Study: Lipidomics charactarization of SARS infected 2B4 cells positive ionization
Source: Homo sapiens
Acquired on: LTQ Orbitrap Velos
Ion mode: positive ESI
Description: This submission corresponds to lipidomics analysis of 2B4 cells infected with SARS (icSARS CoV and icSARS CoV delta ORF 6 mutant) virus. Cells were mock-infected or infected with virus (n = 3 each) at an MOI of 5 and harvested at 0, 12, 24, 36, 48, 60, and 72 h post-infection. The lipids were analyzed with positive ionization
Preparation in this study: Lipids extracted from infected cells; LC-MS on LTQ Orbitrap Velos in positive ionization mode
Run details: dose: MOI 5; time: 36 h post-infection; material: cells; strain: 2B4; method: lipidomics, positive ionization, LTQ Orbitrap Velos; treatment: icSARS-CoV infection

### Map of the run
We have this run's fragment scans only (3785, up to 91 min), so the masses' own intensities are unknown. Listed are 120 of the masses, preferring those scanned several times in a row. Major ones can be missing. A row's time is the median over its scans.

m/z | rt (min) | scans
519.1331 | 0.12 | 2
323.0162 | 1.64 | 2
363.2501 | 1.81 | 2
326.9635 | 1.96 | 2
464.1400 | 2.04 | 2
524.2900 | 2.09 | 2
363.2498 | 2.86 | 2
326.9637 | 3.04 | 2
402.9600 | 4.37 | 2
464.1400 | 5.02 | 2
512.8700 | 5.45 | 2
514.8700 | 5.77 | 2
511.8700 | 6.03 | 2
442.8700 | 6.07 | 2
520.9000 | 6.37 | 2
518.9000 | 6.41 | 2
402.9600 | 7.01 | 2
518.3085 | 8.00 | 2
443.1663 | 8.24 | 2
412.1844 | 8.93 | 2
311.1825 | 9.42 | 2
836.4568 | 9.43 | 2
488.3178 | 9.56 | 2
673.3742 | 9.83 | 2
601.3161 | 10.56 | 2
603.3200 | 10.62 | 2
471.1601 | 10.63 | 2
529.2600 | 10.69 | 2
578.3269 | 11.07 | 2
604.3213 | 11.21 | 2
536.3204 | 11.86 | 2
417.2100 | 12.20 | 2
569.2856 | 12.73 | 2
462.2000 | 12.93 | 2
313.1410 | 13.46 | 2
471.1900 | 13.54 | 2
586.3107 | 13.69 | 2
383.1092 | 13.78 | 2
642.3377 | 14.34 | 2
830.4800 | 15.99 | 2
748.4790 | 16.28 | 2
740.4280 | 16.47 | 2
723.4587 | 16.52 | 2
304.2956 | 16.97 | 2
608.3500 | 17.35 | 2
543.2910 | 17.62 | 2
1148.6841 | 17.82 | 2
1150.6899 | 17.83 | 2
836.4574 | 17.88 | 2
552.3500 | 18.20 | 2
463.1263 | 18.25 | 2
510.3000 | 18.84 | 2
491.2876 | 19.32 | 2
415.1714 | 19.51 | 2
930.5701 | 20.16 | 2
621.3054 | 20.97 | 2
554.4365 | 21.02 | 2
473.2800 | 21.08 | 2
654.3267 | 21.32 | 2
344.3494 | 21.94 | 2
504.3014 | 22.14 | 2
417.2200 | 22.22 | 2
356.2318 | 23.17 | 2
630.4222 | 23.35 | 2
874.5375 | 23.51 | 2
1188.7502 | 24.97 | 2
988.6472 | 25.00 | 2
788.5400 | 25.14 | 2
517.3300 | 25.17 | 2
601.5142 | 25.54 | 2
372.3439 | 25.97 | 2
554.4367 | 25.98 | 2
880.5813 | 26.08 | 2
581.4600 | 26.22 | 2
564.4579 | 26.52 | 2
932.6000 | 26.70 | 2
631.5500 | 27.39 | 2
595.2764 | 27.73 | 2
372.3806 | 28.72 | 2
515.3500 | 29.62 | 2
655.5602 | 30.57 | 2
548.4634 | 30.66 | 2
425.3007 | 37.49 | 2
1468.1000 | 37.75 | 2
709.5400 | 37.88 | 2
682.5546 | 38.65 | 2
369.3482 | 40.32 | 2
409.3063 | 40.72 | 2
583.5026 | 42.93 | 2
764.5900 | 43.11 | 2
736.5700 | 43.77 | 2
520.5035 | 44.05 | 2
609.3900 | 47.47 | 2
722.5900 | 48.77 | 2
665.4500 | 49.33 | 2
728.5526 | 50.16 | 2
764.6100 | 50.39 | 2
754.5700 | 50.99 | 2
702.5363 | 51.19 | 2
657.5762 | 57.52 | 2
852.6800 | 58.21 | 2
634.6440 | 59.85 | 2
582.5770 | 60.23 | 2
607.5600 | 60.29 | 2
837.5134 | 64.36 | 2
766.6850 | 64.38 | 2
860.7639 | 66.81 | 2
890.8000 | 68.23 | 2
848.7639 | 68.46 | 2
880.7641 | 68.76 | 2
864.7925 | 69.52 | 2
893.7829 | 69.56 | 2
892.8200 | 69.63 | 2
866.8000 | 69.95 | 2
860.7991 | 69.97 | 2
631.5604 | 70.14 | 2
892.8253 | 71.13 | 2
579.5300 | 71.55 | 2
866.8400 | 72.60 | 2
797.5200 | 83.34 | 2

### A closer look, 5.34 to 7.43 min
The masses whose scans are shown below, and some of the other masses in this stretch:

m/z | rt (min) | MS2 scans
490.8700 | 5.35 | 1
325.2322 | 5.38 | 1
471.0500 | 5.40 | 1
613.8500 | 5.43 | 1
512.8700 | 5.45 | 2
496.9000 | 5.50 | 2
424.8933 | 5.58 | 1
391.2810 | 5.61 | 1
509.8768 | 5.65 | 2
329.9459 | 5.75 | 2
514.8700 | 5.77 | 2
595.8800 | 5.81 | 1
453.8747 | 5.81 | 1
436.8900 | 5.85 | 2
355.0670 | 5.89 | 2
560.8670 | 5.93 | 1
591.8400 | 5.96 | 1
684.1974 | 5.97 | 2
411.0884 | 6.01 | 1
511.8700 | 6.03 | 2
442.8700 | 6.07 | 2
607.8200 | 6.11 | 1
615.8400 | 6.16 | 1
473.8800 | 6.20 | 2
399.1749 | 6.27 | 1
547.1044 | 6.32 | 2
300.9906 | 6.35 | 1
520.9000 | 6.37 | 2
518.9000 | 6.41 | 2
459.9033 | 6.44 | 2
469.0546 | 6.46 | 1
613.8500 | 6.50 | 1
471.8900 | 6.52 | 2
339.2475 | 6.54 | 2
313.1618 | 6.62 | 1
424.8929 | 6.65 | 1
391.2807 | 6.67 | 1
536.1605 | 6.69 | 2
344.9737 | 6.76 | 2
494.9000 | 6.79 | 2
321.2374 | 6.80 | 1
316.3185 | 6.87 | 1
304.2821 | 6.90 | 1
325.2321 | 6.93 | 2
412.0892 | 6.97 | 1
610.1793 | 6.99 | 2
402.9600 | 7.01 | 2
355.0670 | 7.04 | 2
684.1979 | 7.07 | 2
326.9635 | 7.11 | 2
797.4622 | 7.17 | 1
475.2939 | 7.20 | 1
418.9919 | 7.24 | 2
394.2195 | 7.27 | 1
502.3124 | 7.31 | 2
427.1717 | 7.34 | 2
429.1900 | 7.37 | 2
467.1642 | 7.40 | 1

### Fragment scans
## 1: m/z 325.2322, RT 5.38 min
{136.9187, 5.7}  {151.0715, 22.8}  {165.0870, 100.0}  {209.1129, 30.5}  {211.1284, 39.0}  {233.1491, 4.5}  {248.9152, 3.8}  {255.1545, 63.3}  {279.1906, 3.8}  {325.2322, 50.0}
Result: Ranked ion formulas (unconfirmed): C17H34NaO4+, score 0.26. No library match.

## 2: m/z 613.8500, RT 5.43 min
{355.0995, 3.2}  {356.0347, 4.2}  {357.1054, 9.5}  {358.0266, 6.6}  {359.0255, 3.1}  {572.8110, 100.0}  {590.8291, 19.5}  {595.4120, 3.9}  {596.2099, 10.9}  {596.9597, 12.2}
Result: Reads as inorganic or metal-containing ion. Estimated probability 0.80.

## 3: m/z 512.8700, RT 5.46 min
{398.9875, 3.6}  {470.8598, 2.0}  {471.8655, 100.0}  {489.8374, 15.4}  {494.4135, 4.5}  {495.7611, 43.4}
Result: Reads as inorganic or metal-containing ion. A better scan would help confirm this. Estimated probability 0.78.

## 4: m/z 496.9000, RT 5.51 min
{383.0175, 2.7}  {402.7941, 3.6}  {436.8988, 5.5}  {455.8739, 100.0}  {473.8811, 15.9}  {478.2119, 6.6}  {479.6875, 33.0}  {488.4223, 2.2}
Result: Reads as inorganic or metal-containing ion. A better scan would help confirm this. Estimated probability 0.76.

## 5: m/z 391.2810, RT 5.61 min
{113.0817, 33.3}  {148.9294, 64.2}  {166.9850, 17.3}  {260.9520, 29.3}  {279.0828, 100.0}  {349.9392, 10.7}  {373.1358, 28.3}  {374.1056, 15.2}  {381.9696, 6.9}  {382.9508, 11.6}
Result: Best ion formula, uncertain: C24H39O4+. A better scan would help confirm this. Much of the strong signal is not assigned to this ion.

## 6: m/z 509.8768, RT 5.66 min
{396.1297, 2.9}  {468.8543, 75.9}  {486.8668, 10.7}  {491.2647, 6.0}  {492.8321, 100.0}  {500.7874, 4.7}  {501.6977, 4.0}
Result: Reads as inorganic or metal-containing ion. A better scan would help confirm this. Estimated probability 0.78.

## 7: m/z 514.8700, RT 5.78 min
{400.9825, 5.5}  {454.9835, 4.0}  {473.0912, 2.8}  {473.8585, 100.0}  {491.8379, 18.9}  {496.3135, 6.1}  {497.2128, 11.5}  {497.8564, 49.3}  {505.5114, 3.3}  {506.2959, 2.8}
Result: Reads as inorganic or metal-containing ion. A better scan would help confirm this. Estimated probability 0.76.

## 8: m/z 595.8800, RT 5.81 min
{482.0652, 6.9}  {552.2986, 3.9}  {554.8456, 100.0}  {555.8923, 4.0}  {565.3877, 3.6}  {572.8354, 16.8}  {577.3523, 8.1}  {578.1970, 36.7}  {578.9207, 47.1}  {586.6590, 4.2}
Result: Reads as inorganic or metal-containing ion. A better scan would help confirm this. Estimated probability 0.78.

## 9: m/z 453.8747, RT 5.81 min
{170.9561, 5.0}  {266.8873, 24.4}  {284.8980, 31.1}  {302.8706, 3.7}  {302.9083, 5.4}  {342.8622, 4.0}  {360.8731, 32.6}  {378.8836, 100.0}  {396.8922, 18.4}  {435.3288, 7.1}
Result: Reads as inorganic or metal-containing ion. Estimated probability 0.80.

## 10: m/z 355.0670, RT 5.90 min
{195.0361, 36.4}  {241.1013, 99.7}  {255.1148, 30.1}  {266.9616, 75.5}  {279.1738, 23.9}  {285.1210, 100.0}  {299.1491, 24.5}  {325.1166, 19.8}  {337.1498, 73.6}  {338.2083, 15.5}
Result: Reads as siloxane background ion. A better scan would help confirm this. Estimated probability 0.93.

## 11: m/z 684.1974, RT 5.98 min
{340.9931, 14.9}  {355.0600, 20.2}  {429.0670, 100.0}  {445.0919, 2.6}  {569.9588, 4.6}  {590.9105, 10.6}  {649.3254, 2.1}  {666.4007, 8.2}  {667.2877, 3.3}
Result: Reads as siloxane background ion. A better scan would help confirm this. Estimated probability 0.93.

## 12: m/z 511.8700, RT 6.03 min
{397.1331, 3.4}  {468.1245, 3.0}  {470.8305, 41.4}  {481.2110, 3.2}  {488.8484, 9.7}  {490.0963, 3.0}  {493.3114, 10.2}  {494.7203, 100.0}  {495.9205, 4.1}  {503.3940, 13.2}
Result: Reads as inorganic or metal-containing ion. A better scan would help confirm this. Estimated probability 0.78.

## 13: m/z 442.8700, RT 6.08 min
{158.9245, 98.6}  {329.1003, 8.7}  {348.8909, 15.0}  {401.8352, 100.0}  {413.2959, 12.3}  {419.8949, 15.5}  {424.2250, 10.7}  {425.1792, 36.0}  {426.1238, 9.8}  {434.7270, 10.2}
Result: Reads as inorganic or metal-containing ion. A better scan would help confirm this. Estimated probability 0.78.

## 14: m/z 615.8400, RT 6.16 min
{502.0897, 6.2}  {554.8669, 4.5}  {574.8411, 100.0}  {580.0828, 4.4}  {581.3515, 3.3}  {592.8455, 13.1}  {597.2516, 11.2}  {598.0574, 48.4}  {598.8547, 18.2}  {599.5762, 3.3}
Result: Reads as inorganic or metal-containing ion. A better scan would help confirm this. Estimated probability 0.78.

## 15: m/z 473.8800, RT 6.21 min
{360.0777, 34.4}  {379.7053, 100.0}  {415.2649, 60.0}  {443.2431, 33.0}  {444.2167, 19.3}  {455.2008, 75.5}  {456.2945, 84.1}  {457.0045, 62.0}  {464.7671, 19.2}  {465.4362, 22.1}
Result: Reads as inorganic or metal-containing ion. A better scan would help confirm this. Estimated probability 0.76.

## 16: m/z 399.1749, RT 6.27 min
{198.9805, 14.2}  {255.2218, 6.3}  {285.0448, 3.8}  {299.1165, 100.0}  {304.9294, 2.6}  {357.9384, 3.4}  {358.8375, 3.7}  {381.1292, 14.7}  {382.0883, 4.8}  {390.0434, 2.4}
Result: Best ion formula, uncertain: C21H28NaO6+. This ion alone may not settle the call. Much of the strong signal is not assigned to this ion.

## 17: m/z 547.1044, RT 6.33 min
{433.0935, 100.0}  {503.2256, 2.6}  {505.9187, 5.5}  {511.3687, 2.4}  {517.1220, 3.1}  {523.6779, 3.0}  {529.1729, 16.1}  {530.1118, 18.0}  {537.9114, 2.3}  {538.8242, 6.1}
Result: Ranked ion formulas (unconfirmed): C25H23O14+, score 0.08. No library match.

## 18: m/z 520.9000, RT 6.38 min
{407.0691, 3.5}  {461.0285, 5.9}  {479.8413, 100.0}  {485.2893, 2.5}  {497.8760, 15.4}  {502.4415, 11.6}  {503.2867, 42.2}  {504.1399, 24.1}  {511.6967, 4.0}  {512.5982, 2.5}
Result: Reads as inorganic or metal-containing ion. A better scan would help confirm this. Estimated probability 0.78.

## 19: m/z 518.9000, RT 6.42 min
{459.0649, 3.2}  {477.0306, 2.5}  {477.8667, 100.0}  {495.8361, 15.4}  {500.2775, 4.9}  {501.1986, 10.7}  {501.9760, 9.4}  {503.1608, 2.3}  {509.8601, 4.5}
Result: Reads as inorganic or metal-containing ion. A better scan would help confirm this. Estimated probability 0.78.

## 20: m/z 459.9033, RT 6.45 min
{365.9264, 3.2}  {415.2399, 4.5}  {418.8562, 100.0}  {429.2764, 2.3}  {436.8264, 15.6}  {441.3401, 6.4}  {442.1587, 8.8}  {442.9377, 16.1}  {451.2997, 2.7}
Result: Reads as inorganic or metal-containing ion. A better scan would help confirm this. Estimated probability 0.78.

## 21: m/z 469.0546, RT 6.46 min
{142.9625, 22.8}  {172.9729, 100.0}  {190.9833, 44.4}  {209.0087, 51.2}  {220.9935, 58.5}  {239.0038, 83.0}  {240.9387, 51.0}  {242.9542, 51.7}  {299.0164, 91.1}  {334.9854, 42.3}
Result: Reads as metal adduct ion. Estimated probability 0.51.

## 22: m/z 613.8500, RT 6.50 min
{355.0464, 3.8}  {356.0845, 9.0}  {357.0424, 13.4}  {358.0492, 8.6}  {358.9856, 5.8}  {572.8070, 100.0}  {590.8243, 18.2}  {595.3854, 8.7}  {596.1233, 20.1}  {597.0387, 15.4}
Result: Reads as inorganic or metal-containing ion. A better scan would help confirm this. Estimated probability 0.77.

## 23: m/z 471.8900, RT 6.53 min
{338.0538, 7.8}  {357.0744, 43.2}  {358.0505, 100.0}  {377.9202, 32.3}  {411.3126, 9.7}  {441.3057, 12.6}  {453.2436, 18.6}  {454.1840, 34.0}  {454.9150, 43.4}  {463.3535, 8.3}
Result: Reads as inorganic or metal-containing ion. A better scan would help confirm this. Estimated probability 0.78.

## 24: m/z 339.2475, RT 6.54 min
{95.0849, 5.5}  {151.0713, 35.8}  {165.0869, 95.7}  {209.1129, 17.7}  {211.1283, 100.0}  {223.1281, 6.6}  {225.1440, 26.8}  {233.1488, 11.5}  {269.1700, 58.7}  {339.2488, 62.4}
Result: By mass alone: 95.0849 C7H11+. Formula: undetermined. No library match.

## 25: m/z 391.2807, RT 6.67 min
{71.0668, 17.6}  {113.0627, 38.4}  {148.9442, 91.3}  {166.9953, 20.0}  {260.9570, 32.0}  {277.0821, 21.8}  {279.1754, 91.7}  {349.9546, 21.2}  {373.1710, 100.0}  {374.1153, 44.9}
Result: Best ion formula, uncertain: C24H39O4+. Much of the strong signal is not assigned to this ion.

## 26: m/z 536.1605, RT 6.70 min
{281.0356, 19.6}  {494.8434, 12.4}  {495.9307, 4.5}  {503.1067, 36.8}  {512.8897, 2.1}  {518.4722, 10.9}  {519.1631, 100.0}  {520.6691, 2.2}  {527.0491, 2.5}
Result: Reads as siloxane background ion. A better scan would help confirm this. Estimated probability 0.93.

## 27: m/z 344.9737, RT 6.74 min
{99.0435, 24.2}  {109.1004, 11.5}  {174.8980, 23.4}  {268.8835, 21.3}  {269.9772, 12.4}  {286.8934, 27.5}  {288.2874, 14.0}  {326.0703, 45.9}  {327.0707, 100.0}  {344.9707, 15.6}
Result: By mass alone: 109.1004 C8H13+, 99.0435 C5H7O2+. Formula: undetermined. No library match.

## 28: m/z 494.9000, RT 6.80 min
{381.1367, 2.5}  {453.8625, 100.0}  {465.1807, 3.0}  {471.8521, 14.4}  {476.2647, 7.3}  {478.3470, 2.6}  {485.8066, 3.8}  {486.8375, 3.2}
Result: Reads as inorganic or metal-containing ion. A better scan would help confirm this. Estimated probability 0.78.

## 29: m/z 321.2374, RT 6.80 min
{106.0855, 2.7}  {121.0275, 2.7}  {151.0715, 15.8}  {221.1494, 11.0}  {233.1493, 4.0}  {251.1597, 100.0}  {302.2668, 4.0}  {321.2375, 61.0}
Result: Best ion formula, uncertain: C18H34NaO3+. A better scan would help confirm this. Estimated probability 0.80.
Peak assignments: 151.0715 C7H12NaO2+; 221.1494 C12H22NaO2+; 251.1597 C13H24NaO3+ (C5H10 lost); 321.2375 C18H34NaO3+ (precursor)

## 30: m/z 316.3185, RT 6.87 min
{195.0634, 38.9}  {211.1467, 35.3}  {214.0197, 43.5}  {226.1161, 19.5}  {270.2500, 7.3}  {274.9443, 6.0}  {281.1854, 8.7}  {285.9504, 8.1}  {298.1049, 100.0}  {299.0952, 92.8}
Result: Best ion formula, uncertain: C19H42NO2+. Much of the strong signal is not assigned to this ion.

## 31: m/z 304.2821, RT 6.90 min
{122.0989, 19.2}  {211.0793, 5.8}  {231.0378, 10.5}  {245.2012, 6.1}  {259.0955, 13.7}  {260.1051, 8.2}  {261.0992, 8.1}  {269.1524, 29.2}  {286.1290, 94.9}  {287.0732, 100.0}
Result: The ion is C17H38NO3+. A better scan would help confirm this. Much of the strong signal is not assigned to this ion.

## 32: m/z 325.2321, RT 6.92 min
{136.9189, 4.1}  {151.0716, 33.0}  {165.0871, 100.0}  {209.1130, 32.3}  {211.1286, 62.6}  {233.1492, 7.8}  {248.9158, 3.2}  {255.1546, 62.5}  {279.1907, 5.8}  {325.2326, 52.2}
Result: Ranked ion formulas (unconfirmed): C17H34NaO4+, score 0.26. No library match.

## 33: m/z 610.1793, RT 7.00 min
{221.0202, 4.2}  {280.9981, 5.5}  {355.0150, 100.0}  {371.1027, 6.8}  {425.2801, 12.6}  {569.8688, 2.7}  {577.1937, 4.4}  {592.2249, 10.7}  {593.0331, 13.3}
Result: Reads as siloxane background ion. A better scan would help confirm this. Estimated probability 0.93.

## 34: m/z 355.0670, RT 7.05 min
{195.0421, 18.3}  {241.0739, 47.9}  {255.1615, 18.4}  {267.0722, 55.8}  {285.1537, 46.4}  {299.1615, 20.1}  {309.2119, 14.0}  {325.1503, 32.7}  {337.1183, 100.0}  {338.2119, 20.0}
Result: Reads as siloxane background ion. A better scan would help confirm this. Estimated probability 0.93.

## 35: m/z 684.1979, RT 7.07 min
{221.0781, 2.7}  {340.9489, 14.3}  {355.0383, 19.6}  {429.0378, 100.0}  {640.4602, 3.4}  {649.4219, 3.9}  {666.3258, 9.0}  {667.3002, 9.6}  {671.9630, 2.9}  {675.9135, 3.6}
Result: Reads as siloxane background ion. A better scan would help confirm this. Estimated probability 0.93.

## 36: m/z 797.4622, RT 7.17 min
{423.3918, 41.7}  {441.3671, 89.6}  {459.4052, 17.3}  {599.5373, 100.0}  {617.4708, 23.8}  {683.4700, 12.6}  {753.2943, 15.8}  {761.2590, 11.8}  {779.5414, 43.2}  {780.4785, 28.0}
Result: Best ion formula, uncertain: C42H69O14+. Much of the strong signal is not assigned to this ion.

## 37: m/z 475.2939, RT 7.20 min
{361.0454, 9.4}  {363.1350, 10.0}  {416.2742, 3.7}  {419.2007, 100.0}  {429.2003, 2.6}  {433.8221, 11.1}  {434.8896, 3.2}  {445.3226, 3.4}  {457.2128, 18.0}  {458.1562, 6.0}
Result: Best ion formula, uncertain: C28H44O4P+. A better scan would help confirm this. Much of the strong signal is not assigned to this ion.

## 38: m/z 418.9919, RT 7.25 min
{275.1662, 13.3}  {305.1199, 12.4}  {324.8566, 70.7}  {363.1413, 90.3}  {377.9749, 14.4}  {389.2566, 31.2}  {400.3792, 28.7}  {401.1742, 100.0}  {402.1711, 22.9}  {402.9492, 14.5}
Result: Reads as inorganic or metal-containing ion. A better scan would help confirm this. Estimated probability 0.78.

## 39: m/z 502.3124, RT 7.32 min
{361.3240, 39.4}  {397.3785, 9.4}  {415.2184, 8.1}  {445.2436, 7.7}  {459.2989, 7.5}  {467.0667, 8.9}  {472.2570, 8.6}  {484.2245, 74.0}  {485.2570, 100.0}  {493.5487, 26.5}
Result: Best ion formula, uncertain: C29H44NO6+. A better scan would help confirm this. Much of the strong signal is not assigned to this ion.

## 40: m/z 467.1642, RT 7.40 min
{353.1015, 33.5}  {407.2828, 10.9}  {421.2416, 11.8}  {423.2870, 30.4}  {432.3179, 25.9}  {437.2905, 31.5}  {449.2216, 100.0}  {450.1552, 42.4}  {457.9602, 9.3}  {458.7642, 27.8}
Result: Best ion formula, uncertain: C24H28NaO8+. A better scan would help confirm this. Much of the strong signal is not assigned to this ion.

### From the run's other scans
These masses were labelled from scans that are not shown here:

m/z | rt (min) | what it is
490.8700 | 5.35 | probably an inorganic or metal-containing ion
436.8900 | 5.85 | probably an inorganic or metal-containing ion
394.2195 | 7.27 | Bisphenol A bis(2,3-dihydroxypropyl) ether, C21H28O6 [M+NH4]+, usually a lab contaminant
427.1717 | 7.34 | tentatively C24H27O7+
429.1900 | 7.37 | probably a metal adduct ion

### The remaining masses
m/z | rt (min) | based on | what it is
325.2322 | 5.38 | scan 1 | unknown
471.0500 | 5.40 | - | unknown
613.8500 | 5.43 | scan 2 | probably an inorganic or metal-containing ion
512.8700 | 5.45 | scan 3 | probably an inorganic or metal-containing ion
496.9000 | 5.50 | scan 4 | probably an inorganic or metal-containing ion
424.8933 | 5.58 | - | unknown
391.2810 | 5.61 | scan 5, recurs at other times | tentatively C24H39O4+ (the spectrum may be mixed) (perhaps background, or a peak's tail)
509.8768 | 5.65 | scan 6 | probably an inorganic or metal-containing ion
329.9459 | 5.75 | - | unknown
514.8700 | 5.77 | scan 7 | probably an inorganic or metal-containing ion
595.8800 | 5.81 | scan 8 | probably an inorganic or metal-containing ion
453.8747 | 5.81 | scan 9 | probably an inorganic or metal-containing ion
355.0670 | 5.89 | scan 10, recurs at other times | probably a siloxane background ion (perhaps background, or a peak's tail)
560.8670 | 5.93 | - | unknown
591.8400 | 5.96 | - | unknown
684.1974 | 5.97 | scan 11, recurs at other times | probably a siloxane background ion (perhaps background, or a peak's tail)
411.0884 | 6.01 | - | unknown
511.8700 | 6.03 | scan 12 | probably an inorganic or metal-containing ion
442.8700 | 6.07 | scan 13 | probably an inorganic or metal-containing ion
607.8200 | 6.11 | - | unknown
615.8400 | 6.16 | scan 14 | probably an inorganic or metal-containing ion
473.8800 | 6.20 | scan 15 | probably an inorganic or metal-containing ion
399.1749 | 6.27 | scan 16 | tentatively C21H28NaO6+ (the spectrum may be mixed)
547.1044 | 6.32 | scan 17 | unknown
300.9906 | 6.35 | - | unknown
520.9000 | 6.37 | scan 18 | probably an inorganic or metal-containing ion
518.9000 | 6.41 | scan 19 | probably an inorganic or metal-containing ion
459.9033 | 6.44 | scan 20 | probably an inorganic or metal-containing ion
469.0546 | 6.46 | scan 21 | probably a metal adduct ion
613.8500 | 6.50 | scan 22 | probably an inorganic or metal-containing ion
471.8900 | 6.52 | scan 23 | probably an inorganic or metal-containing ion
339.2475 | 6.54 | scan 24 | unknown
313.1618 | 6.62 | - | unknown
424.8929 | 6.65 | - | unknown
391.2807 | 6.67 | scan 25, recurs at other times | tentatively C24H39O4+ (the spectrum may be mixed) (perhaps background, or a peak's tail)
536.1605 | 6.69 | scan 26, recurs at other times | probably a siloxane background ion (perhaps background, or a peak's tail)
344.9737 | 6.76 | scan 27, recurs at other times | unknown (perhaps background, or a peak's tail)
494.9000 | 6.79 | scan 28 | probably an inorganic or metal-containing ion
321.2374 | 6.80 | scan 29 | tentatively C18H34NaO3+
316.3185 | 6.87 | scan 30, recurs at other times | tentatively C19H42NO2+ (the spectrum may be mixed) (perhaps background, or a peak's tail)
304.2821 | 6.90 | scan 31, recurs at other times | probably C17H38NO3+ (the spectrum may be mixed) (perhaps background, or a peak's tail)
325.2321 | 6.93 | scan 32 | unknown
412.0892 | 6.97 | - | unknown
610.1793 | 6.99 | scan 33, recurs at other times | probably a siloxane background ion (perhaps background, or a peak's tail)
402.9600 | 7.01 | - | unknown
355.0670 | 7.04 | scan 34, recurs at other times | probably a siloxane background ion (perhaps background, or a peak's tail)
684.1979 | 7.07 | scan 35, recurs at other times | probably a siloxane background ion (perhaps background, or a peak's tail)
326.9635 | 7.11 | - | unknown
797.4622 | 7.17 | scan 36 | tentatively C42H69O14+ (the spectrum may be mixed)
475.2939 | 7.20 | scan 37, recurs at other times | tentatively C28H44O4P+ (the spectrum may be mixed) (perhaps background, or a peak's tail)
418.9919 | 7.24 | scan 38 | probably an inorganic or metal-containing ion
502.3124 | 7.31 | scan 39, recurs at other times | tentatively C29H44NO6+ (the spectrum may be mixed) (perhaps background, or a peak's tail)
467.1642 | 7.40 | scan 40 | tentatively C24H28NaO8+ (the spectrum may be mixed)